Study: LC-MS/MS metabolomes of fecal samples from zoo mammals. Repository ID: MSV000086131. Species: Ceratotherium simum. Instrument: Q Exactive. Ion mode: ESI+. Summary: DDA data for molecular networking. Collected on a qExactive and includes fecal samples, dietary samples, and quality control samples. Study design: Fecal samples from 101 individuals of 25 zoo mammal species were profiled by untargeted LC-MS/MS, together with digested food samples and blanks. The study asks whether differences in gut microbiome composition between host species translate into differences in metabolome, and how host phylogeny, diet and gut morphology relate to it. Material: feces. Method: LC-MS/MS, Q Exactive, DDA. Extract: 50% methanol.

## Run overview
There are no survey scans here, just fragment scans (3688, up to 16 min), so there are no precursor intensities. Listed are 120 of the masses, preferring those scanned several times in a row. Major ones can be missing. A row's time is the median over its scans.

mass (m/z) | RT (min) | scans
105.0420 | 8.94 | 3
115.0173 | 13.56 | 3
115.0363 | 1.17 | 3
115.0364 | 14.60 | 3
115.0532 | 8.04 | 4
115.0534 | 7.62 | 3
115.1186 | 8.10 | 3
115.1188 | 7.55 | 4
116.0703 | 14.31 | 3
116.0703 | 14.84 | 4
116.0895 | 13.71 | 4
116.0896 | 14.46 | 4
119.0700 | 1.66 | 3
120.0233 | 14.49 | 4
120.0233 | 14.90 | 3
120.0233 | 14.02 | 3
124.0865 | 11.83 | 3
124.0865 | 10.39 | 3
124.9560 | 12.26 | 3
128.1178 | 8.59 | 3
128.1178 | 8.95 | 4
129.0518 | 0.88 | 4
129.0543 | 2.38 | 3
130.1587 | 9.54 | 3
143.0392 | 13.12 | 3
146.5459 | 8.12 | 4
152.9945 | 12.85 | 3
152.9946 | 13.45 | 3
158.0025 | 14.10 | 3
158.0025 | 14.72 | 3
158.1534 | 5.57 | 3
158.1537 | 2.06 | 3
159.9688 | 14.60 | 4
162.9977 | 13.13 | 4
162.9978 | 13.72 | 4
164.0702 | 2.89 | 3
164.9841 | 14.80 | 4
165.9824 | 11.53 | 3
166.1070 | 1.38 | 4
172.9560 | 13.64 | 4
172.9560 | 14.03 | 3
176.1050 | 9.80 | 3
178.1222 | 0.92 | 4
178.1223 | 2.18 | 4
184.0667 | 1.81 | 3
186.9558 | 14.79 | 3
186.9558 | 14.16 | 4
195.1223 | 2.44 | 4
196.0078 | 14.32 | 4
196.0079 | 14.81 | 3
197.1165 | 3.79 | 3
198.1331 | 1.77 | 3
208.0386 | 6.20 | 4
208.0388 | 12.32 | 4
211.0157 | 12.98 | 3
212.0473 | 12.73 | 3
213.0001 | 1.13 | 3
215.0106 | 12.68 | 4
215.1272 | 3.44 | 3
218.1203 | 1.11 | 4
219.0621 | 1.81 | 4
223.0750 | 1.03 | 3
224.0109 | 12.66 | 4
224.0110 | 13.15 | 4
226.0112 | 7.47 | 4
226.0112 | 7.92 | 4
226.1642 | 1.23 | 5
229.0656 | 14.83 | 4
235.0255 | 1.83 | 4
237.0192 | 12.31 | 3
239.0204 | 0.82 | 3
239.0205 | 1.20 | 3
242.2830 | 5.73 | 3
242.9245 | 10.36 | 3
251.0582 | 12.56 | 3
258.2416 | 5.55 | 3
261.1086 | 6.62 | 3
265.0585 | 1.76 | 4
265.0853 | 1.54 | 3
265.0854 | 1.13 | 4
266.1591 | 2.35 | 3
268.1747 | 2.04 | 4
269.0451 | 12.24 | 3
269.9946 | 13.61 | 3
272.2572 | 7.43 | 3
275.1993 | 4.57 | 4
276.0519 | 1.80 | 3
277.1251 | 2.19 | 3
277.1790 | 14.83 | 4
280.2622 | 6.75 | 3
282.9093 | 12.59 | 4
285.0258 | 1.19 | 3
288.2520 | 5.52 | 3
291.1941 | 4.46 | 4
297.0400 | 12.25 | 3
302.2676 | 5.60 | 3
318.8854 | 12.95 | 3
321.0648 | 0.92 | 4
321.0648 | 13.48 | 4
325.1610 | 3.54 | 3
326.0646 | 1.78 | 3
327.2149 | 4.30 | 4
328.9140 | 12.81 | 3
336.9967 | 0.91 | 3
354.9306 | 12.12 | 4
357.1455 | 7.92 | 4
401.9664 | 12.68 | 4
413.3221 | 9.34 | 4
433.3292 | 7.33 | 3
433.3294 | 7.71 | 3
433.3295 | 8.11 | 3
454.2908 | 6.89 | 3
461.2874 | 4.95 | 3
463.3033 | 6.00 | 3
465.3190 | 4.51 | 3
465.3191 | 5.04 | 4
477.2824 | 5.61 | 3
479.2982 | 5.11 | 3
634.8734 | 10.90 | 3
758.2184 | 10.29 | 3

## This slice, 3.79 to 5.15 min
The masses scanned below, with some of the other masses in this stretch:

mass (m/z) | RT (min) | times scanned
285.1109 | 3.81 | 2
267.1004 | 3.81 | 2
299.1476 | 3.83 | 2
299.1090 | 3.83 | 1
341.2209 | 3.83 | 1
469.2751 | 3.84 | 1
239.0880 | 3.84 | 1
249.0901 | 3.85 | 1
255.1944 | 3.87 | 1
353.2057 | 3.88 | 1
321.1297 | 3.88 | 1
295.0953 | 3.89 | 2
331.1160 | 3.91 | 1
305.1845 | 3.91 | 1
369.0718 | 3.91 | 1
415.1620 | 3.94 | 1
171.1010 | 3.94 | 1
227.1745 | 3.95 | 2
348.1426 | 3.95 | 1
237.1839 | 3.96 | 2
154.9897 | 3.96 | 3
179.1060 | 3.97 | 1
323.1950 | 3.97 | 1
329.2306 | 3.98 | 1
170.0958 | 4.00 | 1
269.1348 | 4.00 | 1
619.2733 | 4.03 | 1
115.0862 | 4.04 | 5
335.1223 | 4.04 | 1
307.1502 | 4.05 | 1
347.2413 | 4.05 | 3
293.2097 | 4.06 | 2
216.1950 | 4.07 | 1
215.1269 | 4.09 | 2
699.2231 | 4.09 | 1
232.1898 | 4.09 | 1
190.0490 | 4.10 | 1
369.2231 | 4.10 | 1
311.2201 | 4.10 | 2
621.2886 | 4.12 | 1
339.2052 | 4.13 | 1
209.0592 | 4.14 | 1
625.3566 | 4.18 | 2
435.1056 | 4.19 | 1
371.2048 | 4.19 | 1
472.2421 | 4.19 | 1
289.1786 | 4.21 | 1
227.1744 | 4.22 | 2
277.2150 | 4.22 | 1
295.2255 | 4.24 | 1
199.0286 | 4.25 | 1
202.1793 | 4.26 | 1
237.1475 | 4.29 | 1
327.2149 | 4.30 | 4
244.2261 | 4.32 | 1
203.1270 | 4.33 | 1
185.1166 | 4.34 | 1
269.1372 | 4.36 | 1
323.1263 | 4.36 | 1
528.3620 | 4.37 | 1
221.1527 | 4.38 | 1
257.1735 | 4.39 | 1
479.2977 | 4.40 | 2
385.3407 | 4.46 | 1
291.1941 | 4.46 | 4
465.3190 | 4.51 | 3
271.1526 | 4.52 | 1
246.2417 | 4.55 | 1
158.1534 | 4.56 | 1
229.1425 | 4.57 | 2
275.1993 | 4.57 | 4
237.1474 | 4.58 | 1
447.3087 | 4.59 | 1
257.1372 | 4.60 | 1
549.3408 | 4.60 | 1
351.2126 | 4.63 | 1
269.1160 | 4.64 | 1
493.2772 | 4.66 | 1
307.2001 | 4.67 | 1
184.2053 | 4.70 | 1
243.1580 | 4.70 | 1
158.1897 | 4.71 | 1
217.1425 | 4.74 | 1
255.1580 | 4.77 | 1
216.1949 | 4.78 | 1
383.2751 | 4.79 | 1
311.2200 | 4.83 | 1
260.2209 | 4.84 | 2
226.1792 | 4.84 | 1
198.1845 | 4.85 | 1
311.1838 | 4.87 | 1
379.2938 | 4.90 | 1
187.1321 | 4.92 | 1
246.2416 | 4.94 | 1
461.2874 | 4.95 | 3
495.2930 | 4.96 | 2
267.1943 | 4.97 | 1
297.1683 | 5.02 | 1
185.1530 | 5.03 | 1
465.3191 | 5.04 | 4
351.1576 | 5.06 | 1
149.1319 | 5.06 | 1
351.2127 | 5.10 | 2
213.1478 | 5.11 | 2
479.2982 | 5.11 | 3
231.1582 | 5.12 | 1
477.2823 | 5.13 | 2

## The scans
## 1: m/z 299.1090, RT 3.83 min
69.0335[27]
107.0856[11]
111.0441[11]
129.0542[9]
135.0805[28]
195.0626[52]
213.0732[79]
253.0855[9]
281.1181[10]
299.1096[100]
[M+Na]+ of C12H20O7; best candidate, uncertain: 3R-[3R-(3R-Hydroxybutyryloxy)-butyryloxy)buteric acid, CC(O)CC(=O)OC(C)CC(=O)OC(C)CC(=O)O. (p = 0.69).
Assigned peaks:
- 299.1096 C12H20NaO7+ (precursor)
- 213.0732 C8H14NaO5+ (loss of C4H6O2)
- 195.0626 C8H12NaO4+
- 135.0805 C9H11O+
- 129.0542 C6H9O3+
- 111.0441 C6H7O2+
- 107.0856 C8H11+
- 69.0335 C4H5O+
Ranked candidates for C12H20O7 [M+Na]+:
- 3R-[3R-(3R-Hydroxybutyryloxy)-butyryloxy)buteric acid, CC(O)CC(=O)OC(C)CC(=O)OC(C)CC(=O)O: 69%
- none of these: 31%

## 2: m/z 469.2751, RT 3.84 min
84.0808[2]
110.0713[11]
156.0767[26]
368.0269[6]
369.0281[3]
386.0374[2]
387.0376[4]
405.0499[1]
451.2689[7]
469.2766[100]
Small ions: 156.0767 C6H10N3O2+, 110.0713 C5H8N3+, 84.0808 C5H10N+. No confident formula. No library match.

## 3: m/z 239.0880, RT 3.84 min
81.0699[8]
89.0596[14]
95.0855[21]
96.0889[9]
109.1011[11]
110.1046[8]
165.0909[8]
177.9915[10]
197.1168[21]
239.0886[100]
Tentative composition C10H16NaO5+. Another ion of the same compound would help confirm this. (p = 0.79).
Assigned peaks:
- 239.0886 C10H16NaO5+ (precursor)
- 165.0909 C10H13O2+
- 109.1011 C8H13+
- 95.0855 C7H11+
- 89.0596 C4H9O2+
- 81.0699 C6H9+

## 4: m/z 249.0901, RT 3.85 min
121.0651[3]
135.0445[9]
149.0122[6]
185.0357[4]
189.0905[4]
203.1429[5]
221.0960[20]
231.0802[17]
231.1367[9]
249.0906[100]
Ion C17H13O2+, likely [M+H]+ of C17H12O2; structure open.

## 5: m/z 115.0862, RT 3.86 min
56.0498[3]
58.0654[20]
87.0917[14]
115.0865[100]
[M+H]+ of C5H10N2O; best candidate, uncertain: 1,3-Dimethyl-2-imidazolidinone, CN1CCN(C)C1=O. (p = 0.68).
Assigned peaks:
- 115.0865 C5H11N2O+ (precursor)
- 87.0917 C4H11N2+ (loss of CO)
- 58.0654 C3H8N+ (loss of C2H3NO)
- 56.0498 C3H6N+ (loss of C2H5NO)
Ranked candidates for C5H10N2O [M+H]+:
- 1,3-Dimethyl-2-imidazolidinone, CN1CCN(C)C1=O: 68%
- 1-methylpiperazin-2-one, CN1CCNCC1=O: 7%
- none of these: 25%

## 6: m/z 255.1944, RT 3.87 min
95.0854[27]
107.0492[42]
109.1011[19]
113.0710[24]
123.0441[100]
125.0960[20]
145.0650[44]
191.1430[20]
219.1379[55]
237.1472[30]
Ion formula C15H27O3+; adduct and structure open. (p = 0.99).
Assigned peaks:
- 191.1430 C13H19O+
- 125.0960 C8H13O+
- 123.0441 C7H7O2+
- 109.1011 C8H13+
- 107.0492 C7H7O+
- 95.0854 C7H11+
Ranked candidates for C15H26O3 [M+H]+:
- 6-Acetoxydihydrotheaspirane, CC(=O)OC1(C)CCCC(C)(C)C12CCC(C)O2: 47%
- CC1CC(O)C2C1CC1C(O)CC2(C)OC1(C)C: 5%
- C=C(C)C(CCC(C)C1C=CC(C)(O)CC1)OO: 4%
- none of these: 44%

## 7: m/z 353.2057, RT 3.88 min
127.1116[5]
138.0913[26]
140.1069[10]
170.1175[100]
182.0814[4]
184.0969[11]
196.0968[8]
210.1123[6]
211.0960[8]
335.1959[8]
Tentative composition C18H29N2O5+. A better scan would help confirm this. (p = 0.87).
Assigned peaks:
- 335.1959 C18H27N2O4+ (loss of H2O)
- 211.0960 C11H15O4+
- 210.1123 C11H16NO3+
- 196.0968 C10H14NO3+
- 184.0969 C9H14NO3+
- 182.0814 C9H12NO3+
- 170.1175 C9H16NO2+
- 140.1069 C8H14NO+
- 138.0913 C8H12NO+
- 127.1116 C8H15O+

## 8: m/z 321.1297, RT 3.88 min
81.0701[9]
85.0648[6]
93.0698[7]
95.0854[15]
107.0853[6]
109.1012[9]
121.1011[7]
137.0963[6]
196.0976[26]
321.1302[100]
Tentative composition C15H22NaO6+. (p = 0.67).
Assigned peaks:
- 321.1302 C15H22NaO6+ (precursor)
- 137.0963 C9H13O+
- 121.1011 C9H13+
- 109.1012 C8H13+
- 107.0853 C8H11+
- 95.0854 C7H11+
- 93.0698 C7H9+
- 85.0648 C5H9O+
- 81.0701 C6H9+

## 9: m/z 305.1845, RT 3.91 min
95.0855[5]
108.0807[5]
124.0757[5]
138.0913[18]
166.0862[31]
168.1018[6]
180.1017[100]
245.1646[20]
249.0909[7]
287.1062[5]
Ion formula C17H25N2O3+; adduct and structure open. (p = 0.98).
Assigned peaks:
- 245.1646 C15H21N2O+ (loss of C2H4O2)
- 180.1017 C10H14NO2+
- 168.1018 C9H14NO2+
- 166.0862 C9H12NO2+
- 138.0913 C8H12NO+
- 124.0757 C7H10NO+
- 108.0807 C7H10N+
- 95.0855 C7H11+

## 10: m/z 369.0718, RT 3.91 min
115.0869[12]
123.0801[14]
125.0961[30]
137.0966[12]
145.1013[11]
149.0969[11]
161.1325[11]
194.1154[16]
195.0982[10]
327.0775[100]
Small ions: 161.1325 C12H17+, 145.1013 C11H13+, 137.0966 C9H13O+, 125.0961 C8H13O+, 123.0801 C8H11O+, 115.0869 C5H11N2O+. No confident formula. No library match.

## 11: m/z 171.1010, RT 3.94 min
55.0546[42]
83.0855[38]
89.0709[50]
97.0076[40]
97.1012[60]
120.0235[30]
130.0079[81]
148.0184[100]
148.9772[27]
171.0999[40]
Ion C9H15O3+, likely [M+H]+ of C9H14O3; structure open.

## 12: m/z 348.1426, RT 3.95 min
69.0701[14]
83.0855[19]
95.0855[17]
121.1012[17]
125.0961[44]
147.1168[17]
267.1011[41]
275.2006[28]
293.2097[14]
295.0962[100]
Ion C18H22NO6+, likely [M+NH4]+ of C18H18O6; structure open. (p = 0.87).
Assigned peaks:
- 295.0962 C18H15O4+ (loss of 2 H2O + NH3)
- 267.1011 C17H15O3+
- 147.1168 C11H15+
- 125.0961 C8H13O+
- 121.1012 C9H13+
- 95.0855 C7H11+
- 83.0855 C6H11+
- 69.0701 C5H9+

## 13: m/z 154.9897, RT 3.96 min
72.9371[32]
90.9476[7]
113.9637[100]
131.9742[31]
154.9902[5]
Likely inorganic or metal-containing ion. (p = 0.80)

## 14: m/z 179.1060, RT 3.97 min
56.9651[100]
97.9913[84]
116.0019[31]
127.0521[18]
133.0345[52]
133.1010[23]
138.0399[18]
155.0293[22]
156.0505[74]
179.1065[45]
Ion C11H15O2+, likely [M+H]+ of C11H14O2; structure open. Some main peaks are unassigned, so the spectrum may be mixed.

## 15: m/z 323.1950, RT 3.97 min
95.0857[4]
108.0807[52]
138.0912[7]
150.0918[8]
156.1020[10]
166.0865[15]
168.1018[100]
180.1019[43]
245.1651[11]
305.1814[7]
Tentative composition C17H27N2O4+. (p = 0.64).
Assigned peaks:
- 245.1651 C15H21N2O+ (loss of C2H6O3)
- 180.1019 C10H14NO2+
- 168.1018 C9H14NO2+
- 166.0865 C9H12NO2+
- 156.1020 C8H14NO2+
- 150.0918 C9H12NO+
- 138.0912 C8H12NO+
- 108.0807 C7H10N+

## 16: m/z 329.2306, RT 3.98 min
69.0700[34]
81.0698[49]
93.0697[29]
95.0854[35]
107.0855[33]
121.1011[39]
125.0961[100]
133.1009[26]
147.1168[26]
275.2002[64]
Ion formula C18H33O5+; adduct and structure open. (p = 1.00).
Assigned peaks:
- 275.2002 C18H27O2+ (loss of 3 H2O)
- 147.1168 C11H15+
- 133.1009 C10H13+
- 125.0961 C8H13O+
- 121.1011 C9H13+
- 107.0855 C8H11+
- 95.0854 C7H11+
- 93.0697 C7H9+
- 81.0698 C6H9+
- 69.0700 C5H9+

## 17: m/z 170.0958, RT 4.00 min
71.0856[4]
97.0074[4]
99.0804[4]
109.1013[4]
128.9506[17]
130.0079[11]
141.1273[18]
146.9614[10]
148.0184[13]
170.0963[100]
Tentative composition C12H12N+.

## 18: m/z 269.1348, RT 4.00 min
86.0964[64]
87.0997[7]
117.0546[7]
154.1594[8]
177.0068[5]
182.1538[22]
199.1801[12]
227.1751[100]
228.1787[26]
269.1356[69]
Small ions: 117.0546 C5H9O3+. No confident formula. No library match.

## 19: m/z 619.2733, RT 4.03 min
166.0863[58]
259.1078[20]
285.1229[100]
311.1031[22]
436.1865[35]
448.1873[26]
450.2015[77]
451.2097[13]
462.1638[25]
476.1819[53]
Ion C33H39N4O8+, likely [M+H]+ of C33H38N4O8; structure open. (p = 0.97).
Assigned peaks:
- 476.1819 C26H26N3O6+
- 451.2097 C25H29N3O5+•
- 450.2015 C25H28N3O5+
- 448.1873 C25H26N3O5+
- 436.1865 C24H26N3O5+
- 311.1031 C17H15N2O4+
- 285.1229 C16H17N2O3+
- 259.1078 C14H15N2O3+
- 166.0863 C9H12NO2+

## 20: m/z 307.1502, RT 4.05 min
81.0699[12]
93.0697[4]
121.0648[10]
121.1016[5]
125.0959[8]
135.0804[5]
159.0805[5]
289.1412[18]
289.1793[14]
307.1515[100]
Tentative composition C15H24NaO5+. (p = 0.82).
Assigned peaks:
- 307.1515 C15H24NaO5+ (precursor)
- 289.1412 C15H22NaO4+ (loss of H2O)
- 159.0805 C11H11O+
- 135.0804 C9H11O+
- 125.0959 C8H13O+
- 121.1016 C9H13+
- 121.0648 C8H9O+
- 93.0697 C7H9+
- 81.0699 C6H9+

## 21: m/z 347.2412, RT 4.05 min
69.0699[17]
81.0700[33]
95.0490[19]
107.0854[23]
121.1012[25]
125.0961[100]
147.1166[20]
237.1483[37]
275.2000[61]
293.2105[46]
Ion C18H35O6+, likely [M+H]+ of C18H34O6; structure open. (p = 0.93).
Assigned peaks:
- 293.2105 C18H29O3+ (loss of 3 H2O)
- 275.2000 C18H27O2+
- 147.1166 C11H15+
- 125.0961 C8H13O+
- 121.1012 C9H13+
- 107.0854 C8H11+
- 95.0490 C6H7O+
- 81.0700 C6H9+
- 69.0699 C5H9+

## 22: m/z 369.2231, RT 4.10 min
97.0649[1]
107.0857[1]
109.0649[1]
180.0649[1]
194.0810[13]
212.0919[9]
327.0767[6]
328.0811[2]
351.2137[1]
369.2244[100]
Comes out with scan 21, and the two masses fit one molecule, C18H34O6, as [M+H]+ there and [M+Na]+ here. The ion is then C18H34NaO6+.

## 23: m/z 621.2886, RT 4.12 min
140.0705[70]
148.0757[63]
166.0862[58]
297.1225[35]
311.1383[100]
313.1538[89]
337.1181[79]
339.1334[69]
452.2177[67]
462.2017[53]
Ion C33H41N4O8+, likely [M+H]+ of C33H40N4O8; structure open. (p = 0.95). Likely class: Tetrapyrroles and derivatives.
Assigned peaks:
- 462.2017 C26H28N3O5+
- 452.2177 C25H30N3O5+
- 339.1334 C19H19N2O4+
- 337.1181 C19H17N2O4+
- 313.1538 C18H21N2O3+
- 311.1383 C18H19N2O3+
- 297.1225 C17H17N2O3+
- 166.0862 C9H12NO2+
- 148.0757 C9H10NO+
- 140.0705 C7H10NO2+

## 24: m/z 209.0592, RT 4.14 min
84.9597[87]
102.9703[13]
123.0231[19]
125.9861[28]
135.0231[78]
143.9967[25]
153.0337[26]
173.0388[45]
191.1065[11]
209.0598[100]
Precursor loses 2 H2O to 173.0388. No confident formula. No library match.

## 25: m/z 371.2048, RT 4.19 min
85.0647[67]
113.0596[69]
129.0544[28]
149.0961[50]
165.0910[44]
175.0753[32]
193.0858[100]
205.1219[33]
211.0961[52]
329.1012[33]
Ion C19H31O7+, likely [M+H]+ of C19H30O7; structure open. (p = 0.85).
Assigned peaks:
- 211.0961 C11H15O4+
- 205.1219 C13H17O2+
- 193.0858 C11H13O3+
- 175.0753 C11H11O2+
- 165.0910 C10H13O2+
- 149.0961 C10H13O+
- 129.0544 C6H9O3+
- 113.0596 C6H9O2+
- 85.0647 C5H9O+

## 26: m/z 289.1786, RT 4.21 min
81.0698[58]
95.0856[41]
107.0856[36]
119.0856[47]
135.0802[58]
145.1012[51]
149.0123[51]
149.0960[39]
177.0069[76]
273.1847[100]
Ion formula C18H25O3+; adduct and structure open. (p = 0.99).
Assigned peaks:
- 149.0960 C10H13O+
- 145.1012 C11H13+
- 135.0802 C9H11O+
- 119.0856 C9H11+
- 107.0856 C8H11+
- 95.0856 C7H11+
- 81.0698 C6H9+

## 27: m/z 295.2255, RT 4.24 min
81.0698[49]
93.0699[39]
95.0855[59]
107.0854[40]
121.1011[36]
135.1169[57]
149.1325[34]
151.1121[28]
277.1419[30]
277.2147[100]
Ion formula C18H31O3+; adduct and structure open. (p = 1.00).
Assigned peaks:
- 151.1121 C10H15O+
- 149.1325 C11H17+
- 135.1169 C10H15+
- 121.1011 C9H13+
- 107.0854 C8H11+
- 95.0855 C7H11+
- 93.0699 C7H9+
- 81.0698 C6H9+

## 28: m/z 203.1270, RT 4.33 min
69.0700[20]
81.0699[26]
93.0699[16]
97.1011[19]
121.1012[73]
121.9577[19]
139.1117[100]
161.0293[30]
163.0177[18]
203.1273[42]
Ion C10H19O4+, likely [M+H]+ of C10H18O4; structure open. (p = 0.95). Likely class: Fatty Acyls.
Assigned peaks:
- 203.1273 C10H19O4+ (precursor)
- 139.1117 C9H15O+ (loss of CH2O2 + H2O)
- 121.1012 C9H13+
- 97.1011 C7H13+
- 93.0699 C7H9+
- 81.0699 C6H9+
- 69.0700 C5H9+
Ranked candidates for C10H18O4 [M+H]+:
- Sebacic acid, O=C(O)CCCCCCCCC(=O)O: 50%
- none of these: 50%

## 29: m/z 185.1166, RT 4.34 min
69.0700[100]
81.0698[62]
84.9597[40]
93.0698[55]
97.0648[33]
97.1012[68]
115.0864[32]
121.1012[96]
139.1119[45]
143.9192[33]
Elutes with scan 28, and together they fit one molecule, C10H18O4, as [M+H]+ there and [M+H-H2O]+ here. That would make the ion C10H17O3+.
Assigned peaks:
- 139.1119 C9H15O+ (loss of CH2O2)
- 121.1012 C9H13+ (loss of CH2O2 + H2O)
- 97.1012 C7H13+ (loss of C3H4O3)
- 97.0648 C6H9O+ (loss of C4H8O2)
- 93.0698 C7H9+ (loss of C3H8O3)
- 81.0698 C6H9+
- 69.0700 C5H9+

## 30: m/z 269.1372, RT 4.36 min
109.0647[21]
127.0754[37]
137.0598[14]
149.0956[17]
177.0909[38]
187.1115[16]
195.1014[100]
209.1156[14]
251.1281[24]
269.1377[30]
Ion formula C14H21O5+; adduct and structure open. (p = 1.00).
Assigned peaks:
- 269.1377 C14H21O5+ (precursor)
- 251.1281 C14H19O4+ (loss of H2O)
- 195.1014 C11H15O3+ (loss of C3H6O2)
- 187.1115 C13H15O+
- 177.0909 C11H13O2+ (loss of C3H8O3)
- 149.0956 C10H13O+
- 137.0598 C8H9O2+
- 127.0754 C7H11O2+
- 109.0647 C7H9O+

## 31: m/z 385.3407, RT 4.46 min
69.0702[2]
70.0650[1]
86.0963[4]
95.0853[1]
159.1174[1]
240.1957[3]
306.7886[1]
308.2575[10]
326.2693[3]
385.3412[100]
Ion formula C22H45N2O3+; adduct and structure open. (p = 0.98).
Assigned peaks:
- 385.3412 C22H45N2O3+ (precursor)
- 326.2693 C19H36NO3+ (loss of C3H9N)
- 308.2575 C19H34NO2+
- 240.1957 C14H26NO2+
- 159.1174 C12H15+
- 95.0853 C7H11+
- 86.0963 C5H12N+
- 70.0650 C4H8N+
- 69.0702 C5H9+

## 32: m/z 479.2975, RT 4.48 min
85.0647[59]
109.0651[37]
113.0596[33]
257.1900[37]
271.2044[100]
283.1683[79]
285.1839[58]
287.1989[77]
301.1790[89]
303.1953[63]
Ion C27H43O7+, likely [M+H]+ of C27H42O7; structure open. A better scan would help confirm this. (p = 0.86).
Assigned peaks:
- 303.1953 C19H27O3+
- 301.1790 C19H25O3+
- 285.1839 C19H25O2+
- 257.1900 C18H25O+
- 113.0596 C6H9O2+
- 109.0651 C7H9O+
- 85.0647 C5H9O+

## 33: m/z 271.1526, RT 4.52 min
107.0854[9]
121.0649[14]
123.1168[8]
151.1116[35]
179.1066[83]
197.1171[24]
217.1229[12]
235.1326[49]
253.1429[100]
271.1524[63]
Ion formula C14H23O5+; adduct and structure open. (p = 0.99).
Assigned peaks:
- 271.1524 C14H23O5+ (precursor)
- 253.1429 C14H21O4+ (loss of H2O)
- 235.1326 C14H19O3+ (loss of 2 H2O)
- 217.1229 C14H17O2+ (loss of 3 H2O)
- 197.1171 C11H17O3+ (loss of C3H6O2)
- 179.1066 C11H15O2+ (loss of C3H8O3)
- 151.1116 C10H15O+
- 123.1168 C9H15+
- 121.0649 C8H9O+
- 107.0854 C8H11+

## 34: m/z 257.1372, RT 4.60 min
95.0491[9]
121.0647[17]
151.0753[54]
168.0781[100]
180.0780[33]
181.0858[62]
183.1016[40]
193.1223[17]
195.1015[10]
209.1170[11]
Ion C13H21O5+, likely [M+H]+ of C13H20O5; structure open. (p = 0.99).
Assigned peaks:
- 209.1170 C12H17O3+ (loss of CH4O2)
- 195.1015 C11H15O3+ (loss of C2H6O2)
- 193.1223 C12H17O2+ (loss of CH2O2 + H2O)
- 183.1016 C10H15O3+ (loss of C3H6O2)
- 181.0858 C10H13O3+ (loss of C3H8O2)
- 180.0780 C10H12O3+•
- 168.0781 C9H12O3+•
- 151.0753 C9H11O2+
- 121.0647 C8H9O+
- 95.0491 C6H7O+

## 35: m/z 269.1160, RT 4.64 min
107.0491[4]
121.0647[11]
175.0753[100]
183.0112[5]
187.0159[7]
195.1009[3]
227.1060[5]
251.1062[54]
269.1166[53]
Ion formula C17H17O3+; adduct and structure open. (p = 1.00).
Assigned peaks:
- 269.1166 C17H17O3+ (precursor)
- 251.1062 C17H15O2+ (loss of H2O)
- 227.1060 C15H15O2+ (loss of C2H2O)
- 175.0753 C11H11O2+ (loss of C6H6O)
- 121.0647 C8H9O+
- 107.0491 C7H7O+

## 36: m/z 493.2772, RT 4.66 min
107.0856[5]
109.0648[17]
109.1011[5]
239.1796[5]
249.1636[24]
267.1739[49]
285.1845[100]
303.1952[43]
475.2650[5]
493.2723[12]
Ion formula C27H41O8+; adduct and structure open. (p = 0.93). Likely class: Steroids and steroid derivatives.
Assigned peaks:
- 303.1952 C19H27O3+
- 285.1845 C19H25O2+
- 267.1739 C19H23O+
- 249.1636 C19H21+
- 239.1796 C18H23+
- 109.1011 C8H13+
- 109.0648 C7H9O+
- 107.0856 C8H11+

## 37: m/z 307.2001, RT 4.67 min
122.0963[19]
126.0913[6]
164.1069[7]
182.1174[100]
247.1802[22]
Tentative composition C17H27N2O3+. (p = 0.51).
Assigned peaks:
- 247.1802 C15H23N2O+ (loss of C2H4O2)
- 182.1174 C10H16NO2+
- 164.1069 C10H14NO+
- 126.0913 C7H12NO+
- 122.0963 C8H12N+

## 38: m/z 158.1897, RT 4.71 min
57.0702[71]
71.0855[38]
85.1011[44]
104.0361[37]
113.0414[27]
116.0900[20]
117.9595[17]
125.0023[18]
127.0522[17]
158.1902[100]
Ion formula C10H24N+; adduct and structure open. (p = 1.00).
Assigned peaks:
- 158.1902 C10H24N+ (precursor)
- 85.1011 C6H13+ (loss of C4H11N)
- 71.0855 C5H11+ (loss of C5H13N)
- 57.0702 C4H9+

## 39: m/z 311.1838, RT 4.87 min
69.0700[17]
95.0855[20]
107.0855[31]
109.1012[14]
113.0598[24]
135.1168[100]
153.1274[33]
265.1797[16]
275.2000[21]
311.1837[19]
Ion formula C17H27O5+; adduct and structure open. (p = 0.98).
Assigned peaks:
- 311.1837 C17H27O5+ (precursor)
- 265.1797 C16H25O3+ (loss of CH2O2)
- 153.1274 C10H17O+
- 135.1168 C10H15+
- 113.0598 C6H9O2+
- 109.1012 C8H13+
- 107.0855 C8H11+
- 95.0855 C7H11+
- 69.0700 C5H9+

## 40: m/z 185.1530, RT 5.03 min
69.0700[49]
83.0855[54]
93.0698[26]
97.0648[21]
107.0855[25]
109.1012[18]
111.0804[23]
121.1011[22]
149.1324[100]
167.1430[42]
[M+H]+ of C11H20O2. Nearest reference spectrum delta-Undecalactone, C1CCC(CCCCCC)OC1=O; the fit is partial, so an isomer is as likely. Ambiguous: gamma-Undecalactone (CCCCCCCC1CCC(=O)O1) fits too.
Assigned peaks:
- 167.1430 C11H19O+ (loss of H2O)
- 149.1324 C11H17+ (loss of 2 H2O)
- 121.1011 C9H13+
- 111.0804 C7H11O+ (loss of C4H10O)
- 109.1012 C8H13+ (loss of C3H8O2)
- 107.0855 C8H11+
- 97.0648 C6H9O+ (loss of C5H12O)
- 93.0698 C7H9+
- 83.0855 C6H11+

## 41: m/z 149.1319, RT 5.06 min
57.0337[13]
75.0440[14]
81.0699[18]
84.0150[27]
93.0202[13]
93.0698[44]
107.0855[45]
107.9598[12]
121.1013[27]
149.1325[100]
Elutes with scan 40, and the two masses fit one molecule, C11H20O2, as [M+H]+ there and [M+H-2H2O]+ here. That would make the ion C11H17+.
Assigned peaks:
- 149.1325 C11H17+ (precursor)
- 121.1013 C9H13+ (loss of C2H4)
- 107.0855 C8H11+ (loss of C3H6)
- 93.0698 C7H9+ (loss of C4H8)
- 81.0699 C6H9+ (loss of C5H8)

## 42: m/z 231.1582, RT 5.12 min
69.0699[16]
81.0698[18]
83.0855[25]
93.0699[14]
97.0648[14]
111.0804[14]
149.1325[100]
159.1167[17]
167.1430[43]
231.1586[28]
Ion C12H23O4+, likely [M+H]+ of C12H22O4; structure open. (p = 0.98).
Assigned peaks:
- 231.1586 C12H23O4+ (precursor)
- 167.1430 C11H19O+ (loss of CH2O2 + H2O)
- 159.1167 C12H15+
- 149.1325 C11H17+
- 111.0804 C7H11O+
- 97.0648 C6H9O+
- 93.0699 C7H9+
- 83.0855 C6H11+
- 81.0698 C6H9+
- 69.0699 C5H9+
Ranked candidates for C12H22O4 [M+H]+:
- Dodecanedioic acid, O=C(O)CCCCCCCCCCC(=O)O: 40%
- none of these: 60%

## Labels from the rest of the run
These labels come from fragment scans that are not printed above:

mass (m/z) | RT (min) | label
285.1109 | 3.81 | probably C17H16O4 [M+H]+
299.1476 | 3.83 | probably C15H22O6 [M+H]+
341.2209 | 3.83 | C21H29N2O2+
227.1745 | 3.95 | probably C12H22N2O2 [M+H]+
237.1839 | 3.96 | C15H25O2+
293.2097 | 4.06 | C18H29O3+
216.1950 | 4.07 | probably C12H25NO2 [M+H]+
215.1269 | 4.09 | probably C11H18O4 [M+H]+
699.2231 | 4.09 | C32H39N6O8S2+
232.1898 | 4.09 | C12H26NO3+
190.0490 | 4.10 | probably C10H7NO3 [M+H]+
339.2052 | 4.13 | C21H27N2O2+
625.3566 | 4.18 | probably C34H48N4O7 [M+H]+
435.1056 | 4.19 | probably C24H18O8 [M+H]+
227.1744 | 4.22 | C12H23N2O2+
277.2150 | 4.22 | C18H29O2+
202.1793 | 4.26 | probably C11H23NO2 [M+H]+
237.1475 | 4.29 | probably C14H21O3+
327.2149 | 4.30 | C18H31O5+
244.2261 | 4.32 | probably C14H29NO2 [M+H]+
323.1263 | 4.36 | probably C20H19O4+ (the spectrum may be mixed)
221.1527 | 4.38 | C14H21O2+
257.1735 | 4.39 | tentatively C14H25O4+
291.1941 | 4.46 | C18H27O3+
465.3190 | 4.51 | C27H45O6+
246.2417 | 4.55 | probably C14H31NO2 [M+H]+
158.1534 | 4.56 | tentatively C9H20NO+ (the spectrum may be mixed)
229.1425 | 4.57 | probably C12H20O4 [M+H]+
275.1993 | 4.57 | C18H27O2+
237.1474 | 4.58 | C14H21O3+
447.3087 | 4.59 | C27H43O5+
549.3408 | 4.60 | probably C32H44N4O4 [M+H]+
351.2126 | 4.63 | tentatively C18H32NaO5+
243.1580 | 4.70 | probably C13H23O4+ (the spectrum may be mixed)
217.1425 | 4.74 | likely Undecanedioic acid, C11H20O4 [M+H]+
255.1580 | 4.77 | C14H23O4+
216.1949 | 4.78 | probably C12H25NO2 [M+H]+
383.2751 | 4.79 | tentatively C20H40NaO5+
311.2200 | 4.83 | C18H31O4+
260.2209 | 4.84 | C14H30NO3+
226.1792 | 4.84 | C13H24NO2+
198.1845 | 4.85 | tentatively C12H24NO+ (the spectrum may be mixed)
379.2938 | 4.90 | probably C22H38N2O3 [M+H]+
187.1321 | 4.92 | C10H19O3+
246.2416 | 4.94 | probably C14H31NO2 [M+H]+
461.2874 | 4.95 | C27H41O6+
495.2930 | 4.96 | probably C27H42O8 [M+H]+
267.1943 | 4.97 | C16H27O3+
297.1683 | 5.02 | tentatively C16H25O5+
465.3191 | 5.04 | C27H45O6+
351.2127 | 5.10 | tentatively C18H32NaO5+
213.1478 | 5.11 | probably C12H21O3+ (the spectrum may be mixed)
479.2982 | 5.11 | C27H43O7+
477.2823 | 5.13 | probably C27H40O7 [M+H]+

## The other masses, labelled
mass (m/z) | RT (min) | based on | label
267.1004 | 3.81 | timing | probably [M+H-H2O]+ of the molecule that gives 285.1109 (C17H16O4)
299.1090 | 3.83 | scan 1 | tentatively 3R-[3R-(3R-Hydroxybutyryloxy)-butyryloxy)buteric acid, C12H20O7 [M+Na]+
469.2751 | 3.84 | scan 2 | unassigned
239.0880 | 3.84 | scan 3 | tentatively C10H16NaO5+
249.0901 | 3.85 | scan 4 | probably C17H12O2 [M+H]+
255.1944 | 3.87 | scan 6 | C15H27O3+
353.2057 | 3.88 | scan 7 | tentatively C18H29N2O5+
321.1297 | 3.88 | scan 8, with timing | probably [M+Na]+ of the molecule that gives 299.1476 (C15H22O6)
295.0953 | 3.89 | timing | probably [M+H-2H2O]+ of the molecule that gives 348.1426 (C18H18O6)
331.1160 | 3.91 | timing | probably [M+H]+ of the molecule that gives 348.1426 (C18H18O6)
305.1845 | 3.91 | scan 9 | C17H25N2O3+
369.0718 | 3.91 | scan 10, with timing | probably [M+K]+ of the molecule that gives 348.1426 (C18H18O6)
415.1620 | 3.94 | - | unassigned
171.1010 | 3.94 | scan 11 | probably C9H14O3 [M+H]+
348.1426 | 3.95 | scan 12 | probably C18H18O6 [M+NH4]+
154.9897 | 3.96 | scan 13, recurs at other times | probably an inorganic or metal-containing ion (perhaps background, or a peak's tail)
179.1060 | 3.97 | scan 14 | probably C11H14O2 [M+H]+ (the spectrum may be mixed)
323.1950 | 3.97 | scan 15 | tentatively C17H27N2O4+
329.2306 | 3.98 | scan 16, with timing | probably [M+H-H2O]+ of the molecule that gives 347.2413 (C18H34O6)
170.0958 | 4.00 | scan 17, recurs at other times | tentatively C12H12N+ (perhaps background, or a peak's tail)
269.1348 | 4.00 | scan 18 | unassigned
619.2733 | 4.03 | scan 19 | probably C33H38N4O8 [M+H]+
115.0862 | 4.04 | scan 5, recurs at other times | tentatively 1,3-Dimethyl-2-imidazolidinone, C5H10N2O [M+H]+ (perhaps background, or a peak's tail)
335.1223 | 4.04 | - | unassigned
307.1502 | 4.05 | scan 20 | tentatively C15H24NaO5+
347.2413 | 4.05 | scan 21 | probably C18H34O6 [M+H]+
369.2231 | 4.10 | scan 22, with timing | probably [M+Na]+ of the molecule that gives 347.2413 (C18H34O6)
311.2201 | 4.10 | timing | probably [M+H-2H2O]+ of the molecule that gives 347.2413 (C18H34O6)
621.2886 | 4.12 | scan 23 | probably C33H40N4O8 [M+H]+
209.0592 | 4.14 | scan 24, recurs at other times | unassigned (perhaps background, or a peak's tail)
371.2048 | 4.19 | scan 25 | probably C19H30O7 [M+H]+
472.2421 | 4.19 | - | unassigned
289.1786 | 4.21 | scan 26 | C18H25O3+
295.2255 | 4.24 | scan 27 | C18H31O3+
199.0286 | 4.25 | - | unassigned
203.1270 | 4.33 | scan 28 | probably C10H18O4 [M+H]+
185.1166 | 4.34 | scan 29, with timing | probably [M+H-H2O]+ of the molecule that gives 203.1270 (C10H18O4)
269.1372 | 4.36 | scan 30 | C14H21O5+
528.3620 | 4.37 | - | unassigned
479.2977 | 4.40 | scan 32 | probably C27H42O7 [M+H]+
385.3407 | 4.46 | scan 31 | C22H45N2O3+
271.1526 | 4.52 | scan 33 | C14H23O5+
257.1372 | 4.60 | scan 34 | probably C13H20O5 [M+H]+
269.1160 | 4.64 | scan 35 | C17H17O3+
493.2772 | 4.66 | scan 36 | C27H41O8+
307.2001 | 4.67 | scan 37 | tentatively C17H27N2O3+
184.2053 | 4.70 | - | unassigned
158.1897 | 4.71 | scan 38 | C10H24N+
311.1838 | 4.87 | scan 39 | C17H27O5+
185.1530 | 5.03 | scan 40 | tentatively delta-Undecalactone or an isomer, C11H20O2 [M+H]+
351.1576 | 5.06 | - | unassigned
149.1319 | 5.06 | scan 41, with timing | probably [M+H-2H2O]+ of the molecule that gives 185.1530 (tentatively delta-Undecalactone or an isomer)
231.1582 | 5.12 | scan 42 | probably C12H22O4 [M+H]+

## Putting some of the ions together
- At 3.81 min, 2 masses probably come from one molecule, C17H16O4: 285.1109 [M+H]+ and 267.1004 [M+H-H2O]+.
- At 3.83 min, 2 masses probably come from one molecule, C15H22O6: 299.1476 [M+H]+ and 321.1297 [M+Na]+.
- At 3.95 min, 4 masses probably come from one molecule, C18H18O6: 348.1426 [M+NH4]+, 331.1160 [M+H]+, 369.0718 [M+K]+ and 295.0953 [M+H-2H2O]+.
- At 4.05 min, 4 masses probably come from one molecule, C18H34O6: 347.2413 [M+H]+, 369.2231 [M+Na]+, 329.2306 [M+H-H2O]+ and 311.2201 [M+H-2H2O]+.
- At 4.33 min, 2 masses probably come from one molecule, C10H18O4: 203.1270 [M+H]+ and 185.1166 [M+H-H2O]+.
- At 5.03 min, 2 masses probably come from one molecule, tentatively delta-Undecalactone or an isomer (C11H20O2): 185.1530 [M+H]+ and 149.1319 [M+H-2H2O]+.